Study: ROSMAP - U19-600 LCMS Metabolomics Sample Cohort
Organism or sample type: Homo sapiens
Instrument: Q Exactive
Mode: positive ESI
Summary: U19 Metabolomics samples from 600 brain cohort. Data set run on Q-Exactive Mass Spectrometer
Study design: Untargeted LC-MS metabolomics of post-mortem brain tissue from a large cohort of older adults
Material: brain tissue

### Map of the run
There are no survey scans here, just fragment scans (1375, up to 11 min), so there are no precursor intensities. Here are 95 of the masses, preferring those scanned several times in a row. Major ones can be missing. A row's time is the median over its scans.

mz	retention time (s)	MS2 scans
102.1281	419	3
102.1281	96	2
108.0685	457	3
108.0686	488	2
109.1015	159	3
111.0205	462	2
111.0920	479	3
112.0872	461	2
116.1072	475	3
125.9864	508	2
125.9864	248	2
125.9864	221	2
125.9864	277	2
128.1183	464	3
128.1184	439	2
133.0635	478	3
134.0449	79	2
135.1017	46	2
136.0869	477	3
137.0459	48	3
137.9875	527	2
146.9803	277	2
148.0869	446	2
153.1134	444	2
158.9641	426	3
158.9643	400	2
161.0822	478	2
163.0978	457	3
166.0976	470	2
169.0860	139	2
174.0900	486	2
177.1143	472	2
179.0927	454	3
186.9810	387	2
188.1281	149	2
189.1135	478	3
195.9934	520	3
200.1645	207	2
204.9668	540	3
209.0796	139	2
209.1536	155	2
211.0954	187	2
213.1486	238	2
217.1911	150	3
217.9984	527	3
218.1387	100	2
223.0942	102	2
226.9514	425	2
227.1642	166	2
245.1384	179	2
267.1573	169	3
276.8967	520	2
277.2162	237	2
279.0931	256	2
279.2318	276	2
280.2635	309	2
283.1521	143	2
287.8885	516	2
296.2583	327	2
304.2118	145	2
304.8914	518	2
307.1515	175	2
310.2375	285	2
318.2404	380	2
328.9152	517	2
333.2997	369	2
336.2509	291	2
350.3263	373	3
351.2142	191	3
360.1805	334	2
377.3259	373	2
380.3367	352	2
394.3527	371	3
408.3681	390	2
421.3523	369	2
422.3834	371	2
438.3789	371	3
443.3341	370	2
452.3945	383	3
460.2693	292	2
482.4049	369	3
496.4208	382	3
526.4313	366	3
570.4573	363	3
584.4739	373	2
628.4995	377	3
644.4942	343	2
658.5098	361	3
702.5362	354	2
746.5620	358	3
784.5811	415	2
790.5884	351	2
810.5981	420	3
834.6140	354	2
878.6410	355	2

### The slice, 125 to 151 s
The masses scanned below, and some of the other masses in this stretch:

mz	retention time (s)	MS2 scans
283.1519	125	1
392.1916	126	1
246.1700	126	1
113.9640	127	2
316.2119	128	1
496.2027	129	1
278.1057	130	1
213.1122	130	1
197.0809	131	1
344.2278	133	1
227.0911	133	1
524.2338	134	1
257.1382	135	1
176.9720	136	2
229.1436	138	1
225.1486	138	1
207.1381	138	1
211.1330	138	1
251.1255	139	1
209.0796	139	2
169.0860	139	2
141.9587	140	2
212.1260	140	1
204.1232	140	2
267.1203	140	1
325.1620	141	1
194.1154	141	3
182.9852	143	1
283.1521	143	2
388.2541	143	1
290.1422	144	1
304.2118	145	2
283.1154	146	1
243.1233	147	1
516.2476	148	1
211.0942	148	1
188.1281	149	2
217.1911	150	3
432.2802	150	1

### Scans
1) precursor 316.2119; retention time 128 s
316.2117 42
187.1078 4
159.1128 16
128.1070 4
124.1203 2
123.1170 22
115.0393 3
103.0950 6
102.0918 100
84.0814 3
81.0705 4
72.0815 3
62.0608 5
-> Best ion formula, uncertain: C16H30NO5+. A better scan would help confirm this. Estimated probability 0.75.
Peak formulas, by exact mass:
  62.0608 C2H8NO+
  102.0918 C5H12NO+
  123.1170 C9H15+
  128.1070 C7H14NO+
  316.2117 C16H30NO5+ precursor

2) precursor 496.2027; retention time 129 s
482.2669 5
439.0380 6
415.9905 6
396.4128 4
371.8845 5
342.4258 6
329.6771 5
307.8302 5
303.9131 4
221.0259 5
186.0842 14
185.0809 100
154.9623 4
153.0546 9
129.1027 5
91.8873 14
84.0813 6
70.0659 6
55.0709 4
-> C20H34NO13+; most likely C20H30O13 as [M+NH4]+. No structure assigned. Estimated probability 0.82.
Peak formulas, by exact mass:
  153.0546 C8H9O3+
  185.0809 C9H13O4+

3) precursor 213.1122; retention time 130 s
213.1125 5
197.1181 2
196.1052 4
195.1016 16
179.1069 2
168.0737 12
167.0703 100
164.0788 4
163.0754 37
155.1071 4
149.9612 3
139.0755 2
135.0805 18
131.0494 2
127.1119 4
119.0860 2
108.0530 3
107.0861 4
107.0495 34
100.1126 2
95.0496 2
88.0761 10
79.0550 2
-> [M+H]+ of C11H16O4; best candidate, uncertain: 4-(3-hydroxypropyl)-2,6-dimethoxyphenol, COc1cc(CCCO)cc(OC)c1O. Estimated probability 0.67.
Peak formulas, by exact mass:
  107.0495 C7H7O+
  127.1119 C8H15O+ (loss of C3H2O3)
  135.0805 C9H11O+ (loss of C2H6O3)
  163.0754 C10H11O2+
  167.0703 C9H11O3+ (loss of C2H6O)
  195.1016 C11H15O3+ (loss of H2O)
  213.1125 C11H17O4+ precursor
Possible structures for C11H16O4 [M+H]+ (probability):
  4-(3-hydroxypropyl)-2,6-dimethoxyphenol, COc1cc(CCCO)cc(OC)c1O 0.67
  other 0.33

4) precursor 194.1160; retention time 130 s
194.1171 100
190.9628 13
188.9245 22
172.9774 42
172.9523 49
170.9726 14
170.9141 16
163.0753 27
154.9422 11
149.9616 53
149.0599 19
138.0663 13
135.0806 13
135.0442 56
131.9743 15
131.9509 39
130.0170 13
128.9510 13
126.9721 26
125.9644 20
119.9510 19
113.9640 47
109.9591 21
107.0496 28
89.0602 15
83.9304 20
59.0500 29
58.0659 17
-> Likely inorganic or metal-containing ion. A better scan would help confirm this. Estimated probability 0.78.

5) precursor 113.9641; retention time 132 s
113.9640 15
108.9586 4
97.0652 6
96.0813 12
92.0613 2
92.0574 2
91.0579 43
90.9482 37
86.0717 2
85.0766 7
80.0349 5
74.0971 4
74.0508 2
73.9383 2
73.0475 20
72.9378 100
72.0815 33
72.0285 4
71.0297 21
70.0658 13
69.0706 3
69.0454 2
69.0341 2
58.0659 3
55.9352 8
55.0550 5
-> Reads as iron adduct ion (FeC2H4NO+). Estimated probability 0.97.

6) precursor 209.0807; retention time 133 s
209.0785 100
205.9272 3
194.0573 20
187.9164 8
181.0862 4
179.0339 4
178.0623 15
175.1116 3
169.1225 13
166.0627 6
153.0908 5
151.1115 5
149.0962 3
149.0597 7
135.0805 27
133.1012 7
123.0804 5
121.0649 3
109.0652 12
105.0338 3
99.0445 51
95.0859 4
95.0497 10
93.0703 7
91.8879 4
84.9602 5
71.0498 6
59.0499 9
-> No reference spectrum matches. Formula: undetermined. Neutral losses: C2H4O2 to 149.0597, C2H2O3 to 135.0805. Low-mass fragments fit 149.0962 C10H13O+, 135.0805 C9H11O+, 133.1012 C10H13+, 123.0804 C8H11O+, 121.0649 C8H9O+, 109.0652 C7H9O+, 99.0445 C5H7O2+, 95.0859 C7H11+, 95.0497 C6H7O+, 93.0703 C7H9+, 71.0498 C4H7O+.

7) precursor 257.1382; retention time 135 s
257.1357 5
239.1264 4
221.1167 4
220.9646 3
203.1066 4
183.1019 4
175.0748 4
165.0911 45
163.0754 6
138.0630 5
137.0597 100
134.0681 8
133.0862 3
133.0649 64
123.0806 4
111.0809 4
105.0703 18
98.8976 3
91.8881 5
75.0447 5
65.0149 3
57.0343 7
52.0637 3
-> [M+H]+ of C13H20O5; best candidate, uncertain: 2-[4-(3-Hydroxypropyl)-2-methoxyphenoxy]-1,3-propanediol, COc1cc(CCCO)ccc1OC(CO)CO. Estimated probability 0.64. Class: Phenol ethers.
Peak formulas, by exact mass:
  57.0343 C3H5O+
  75.0447 C3H7O2+
  105.0703 C8H9+
  133.0649 C9H9O+
  137.0597 C8H9O2+
  163.0754 C10H11O2+
  165.0911 C10H13O2+ (loss of C3H8O3)
  183.1019 C10H15O3+ (loss of C3H6O2)
  203.1066 C13H15O2+ (loss of 3 H2O)
Possible structures for C13H20O5 [M+H]+ (probability):
  2-[4-(3-Hydroxypropyl)-2-methoxyphenoxy]-1,3-propanediol, COc1cc(CCCO)ccc1OC(CO)CO 0.64
  other 0.36

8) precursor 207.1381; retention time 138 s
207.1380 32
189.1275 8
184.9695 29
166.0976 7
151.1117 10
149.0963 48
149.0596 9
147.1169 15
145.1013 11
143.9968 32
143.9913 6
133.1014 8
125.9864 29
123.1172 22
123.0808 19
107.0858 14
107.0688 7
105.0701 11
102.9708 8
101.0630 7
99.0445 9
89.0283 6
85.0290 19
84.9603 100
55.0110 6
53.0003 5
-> The ion is C13H19O2+. Much of the strong signal is not assigned to this ion.

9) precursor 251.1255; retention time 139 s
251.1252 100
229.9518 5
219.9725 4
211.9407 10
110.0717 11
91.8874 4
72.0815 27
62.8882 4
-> Best ion formula, uncertain: C12H20NaO4+. A better scan would help confirm this.

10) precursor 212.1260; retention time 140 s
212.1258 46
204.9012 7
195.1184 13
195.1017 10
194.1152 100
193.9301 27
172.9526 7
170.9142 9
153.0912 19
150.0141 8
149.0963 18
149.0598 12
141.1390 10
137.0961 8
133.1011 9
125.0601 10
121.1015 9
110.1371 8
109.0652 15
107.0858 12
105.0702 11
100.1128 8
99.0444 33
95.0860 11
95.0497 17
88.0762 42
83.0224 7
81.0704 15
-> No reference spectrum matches. Candidate ion formulas, none certain: C9H19NNaO3+, score 0.11. Neutral losses: H2O to 194.1152. Low-mass fragments fit 100.1128 C6H14N+, 88.0762 C4H10NO+.

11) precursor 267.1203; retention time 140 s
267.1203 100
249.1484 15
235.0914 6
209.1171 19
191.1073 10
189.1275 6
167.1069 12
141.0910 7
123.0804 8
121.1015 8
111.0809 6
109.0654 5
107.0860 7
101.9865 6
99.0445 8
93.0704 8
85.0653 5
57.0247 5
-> C12H20NaO5+; most likely C12H20O5 as [M+Na]+. No structure assigned. A better scan would help confirm this. Estimated probability 0.70.
Peak formulas, by exact mass:
  85.0653 C5H9O+
  93.0704 C7H9+
  99.0445 C5H7O2+
  107.0860 C8H11+
  109.0654 C7H9O+
  111.0809 C7H11O+
  121.1015 C9H13+
  123.0804 C8H11O+
  141.0910 C8H13O2+
  167.1069 C10H15O2+
  191.1073 C12H15O2+
  209.1171 C12H17O3+
  267.1203 C12H20NaO5+ precursor

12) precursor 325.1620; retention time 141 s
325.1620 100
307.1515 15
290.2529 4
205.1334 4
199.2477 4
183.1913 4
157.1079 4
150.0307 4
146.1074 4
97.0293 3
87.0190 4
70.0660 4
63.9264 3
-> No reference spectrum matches. Formula: undetermined. Neutral losses: H2O to 307.1515. Low-mass fragments fit 150.0307 C6H4N3O2+.

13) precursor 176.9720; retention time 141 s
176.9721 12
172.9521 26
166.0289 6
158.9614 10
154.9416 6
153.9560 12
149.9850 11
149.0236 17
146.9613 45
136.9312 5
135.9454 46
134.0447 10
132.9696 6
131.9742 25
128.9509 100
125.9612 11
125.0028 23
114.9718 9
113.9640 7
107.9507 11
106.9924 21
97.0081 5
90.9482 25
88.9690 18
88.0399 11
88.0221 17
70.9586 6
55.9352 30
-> Likely inorganic or metal-containing ion. Estimated probability 0.80.

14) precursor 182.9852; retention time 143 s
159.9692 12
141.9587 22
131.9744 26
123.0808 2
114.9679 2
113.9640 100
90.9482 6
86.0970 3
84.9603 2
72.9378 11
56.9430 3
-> Likely inorganic or metal-containing ion. Estimated probability 0.80.

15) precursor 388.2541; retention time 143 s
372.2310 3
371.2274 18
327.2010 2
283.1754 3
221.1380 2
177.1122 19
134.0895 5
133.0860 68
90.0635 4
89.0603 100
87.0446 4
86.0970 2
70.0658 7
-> Likely Octaethylene glycol, OCCOCCOCCOCCOCCOCCOCCOCCO (C16H34O9, [M+NH4]+). Estimated probability 0.89.
Peak formulas, by exact mass:
  89.0603 C4H9O2+ (piece *CCOCCO)
  133.0860 C6H13O3+ (piece *CCOCCOCCO)
  177.1122 C8H17O4+ (piece *CCOCCOCCOCCO)
Possible structures for C16H34O9 [M+NH4]+ (probability):
  Octaethylene glycol, OCCOCCOCCOCCOCCOCCOCCOCCO 0.89
  other 0.11

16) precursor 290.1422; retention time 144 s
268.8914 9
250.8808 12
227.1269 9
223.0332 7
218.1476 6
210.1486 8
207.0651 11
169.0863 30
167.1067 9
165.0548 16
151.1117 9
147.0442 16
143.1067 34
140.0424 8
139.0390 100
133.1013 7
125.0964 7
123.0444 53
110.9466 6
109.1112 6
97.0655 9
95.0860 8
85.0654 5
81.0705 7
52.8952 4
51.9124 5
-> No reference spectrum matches. Candidate ion formulas, none certain: C13H24NO4S+, score 0.67. Top candidate: [M+H]+ of C13H23NO4S. Assuming C13H24NO4S+: fragments: 210.1486 C12H20NO2+, 169.0863 C9H13O3+, 167.1067 C10H15O2+, 151.1117 C10H15O+, 147.0442 C9H7O2+, 143.1067 C8H15O2+, 139.0390 C7H7O3+, 133.1013 C10H13+, 125.0964 C8H13O+, 123.0444 C7H7O2+, 97.0655 C6H9O+, 95.0860 C7H11+, 85.0654 C5H9O+, 81.0705 C6H9+.

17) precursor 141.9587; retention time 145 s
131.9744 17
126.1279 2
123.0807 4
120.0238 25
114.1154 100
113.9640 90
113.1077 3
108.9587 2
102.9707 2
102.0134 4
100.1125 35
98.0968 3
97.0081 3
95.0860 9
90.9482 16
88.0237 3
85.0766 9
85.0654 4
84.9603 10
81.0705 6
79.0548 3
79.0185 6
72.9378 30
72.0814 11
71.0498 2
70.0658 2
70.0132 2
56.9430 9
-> Likely inorganic or metal-containing ion. Estimated probability 0.80.

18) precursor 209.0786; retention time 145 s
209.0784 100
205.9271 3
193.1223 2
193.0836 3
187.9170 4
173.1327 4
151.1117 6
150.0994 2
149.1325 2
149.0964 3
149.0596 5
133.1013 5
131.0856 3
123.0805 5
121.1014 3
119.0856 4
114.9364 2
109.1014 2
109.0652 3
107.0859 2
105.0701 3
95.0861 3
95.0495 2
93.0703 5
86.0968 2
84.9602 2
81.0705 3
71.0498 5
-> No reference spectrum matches. Formula: undetermined. Low-mass fragments fit 123.0805 C8H11O+, 109.1014 C8H13+, 109.0652 C7H9O+, 107.0859 C8H11+, 95.0861 C7H11+, 95.0495 C6H7O+, 93.0703 C7H9+, 81.0705 C6H9+, 71.0498 C4H7O+.

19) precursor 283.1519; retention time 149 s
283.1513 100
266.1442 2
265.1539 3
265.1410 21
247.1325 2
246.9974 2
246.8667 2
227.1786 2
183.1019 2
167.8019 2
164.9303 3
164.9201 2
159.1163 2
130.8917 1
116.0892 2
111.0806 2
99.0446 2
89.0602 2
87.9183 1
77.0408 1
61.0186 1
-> C13H24NaO5+; most likely C13H24O5 as [M+Na]+. No structure assigned. A better scan would help confirm this. Estimated probability 0.78.
Peak formulas, by exact mass:
  89.0602 C4H9O2+
  99.0446 C5H7O2+
  111.0806 C7H11O+
  183.1019 C10H15O3+
  265.1410 C13H22NaO4+ (loss of H2O)
  283.1513 C13H24NaO5+ precursor

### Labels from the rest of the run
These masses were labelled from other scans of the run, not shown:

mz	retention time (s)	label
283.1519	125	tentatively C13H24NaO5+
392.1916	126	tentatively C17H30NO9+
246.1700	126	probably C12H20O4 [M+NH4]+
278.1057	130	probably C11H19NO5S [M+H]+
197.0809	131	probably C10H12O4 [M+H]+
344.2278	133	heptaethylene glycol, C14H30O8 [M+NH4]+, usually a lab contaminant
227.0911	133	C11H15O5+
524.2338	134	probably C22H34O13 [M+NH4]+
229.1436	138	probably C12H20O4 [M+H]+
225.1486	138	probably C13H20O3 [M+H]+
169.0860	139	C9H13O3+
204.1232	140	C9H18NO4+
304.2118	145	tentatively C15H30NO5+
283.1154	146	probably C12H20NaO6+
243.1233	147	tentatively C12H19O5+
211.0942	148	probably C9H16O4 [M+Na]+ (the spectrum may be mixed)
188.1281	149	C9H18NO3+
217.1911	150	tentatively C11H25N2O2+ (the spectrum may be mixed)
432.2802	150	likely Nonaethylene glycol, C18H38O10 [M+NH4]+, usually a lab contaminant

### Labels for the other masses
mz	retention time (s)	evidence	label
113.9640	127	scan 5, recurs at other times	probably an iron adduct ion (perhaps background, or a peak's tail)
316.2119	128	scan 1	tentatively C16H30NO5+
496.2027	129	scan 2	probably C20H30O13 [M+NH4]+
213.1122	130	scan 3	tentatively 4-(3-hydroxypropyl)-2,6-dimethoxyphenol, C11H16O4 [M+H]+
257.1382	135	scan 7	tentatively 2-[4-(3-Hydroxypropyl)-2-methoxyphenoxy]-1,3-propanediol, C13H20O5 [M+H]+
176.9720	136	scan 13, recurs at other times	probably an inorganic or metal-containing ion (perhaps background, or a peak's tail)
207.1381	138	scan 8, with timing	probably [M+H-H2O]+ of the molecule that gives 225.1486 (C13H20O3)
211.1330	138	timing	probably [M+H-H2O]+ of the molecule that gives 229.1436 (C12H20O4)
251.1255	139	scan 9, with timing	probably [M+Na]+ of the molecule that gives 229.1436 (C12H20O4)
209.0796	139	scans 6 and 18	no label
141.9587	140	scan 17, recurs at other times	probably an inorganic or metal-containing ion (perhaps background, or a peak's tail)
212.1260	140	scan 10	no label
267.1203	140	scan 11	probably C12H20O5 [M+Na]+
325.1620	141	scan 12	no label
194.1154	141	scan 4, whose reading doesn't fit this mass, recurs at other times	no label (perhaps background, or a peak's tail)
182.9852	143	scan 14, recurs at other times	probably an inorganic or metal-containing ion (perhaps background, or a peak's tail)
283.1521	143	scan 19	probably C13H24O5 [M+Na]+
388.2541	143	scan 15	likely Octaethylene glycol, C16H34O9 [M+NH4]+, usually a lab contaminant
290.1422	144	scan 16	no label
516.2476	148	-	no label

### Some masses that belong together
- At 138 s, 3 masses probably come from one molecule, C12H20O4: 229.1436 [M+H]+, 251.1255 [M+Na]+ and 211.1330 [M+H-H2O]+.
- At 138 s, 2 masses probably come from one molecule, C13H20O3: 225.1486 [M+H]+ and 207.1381 [M+H-H2O]+.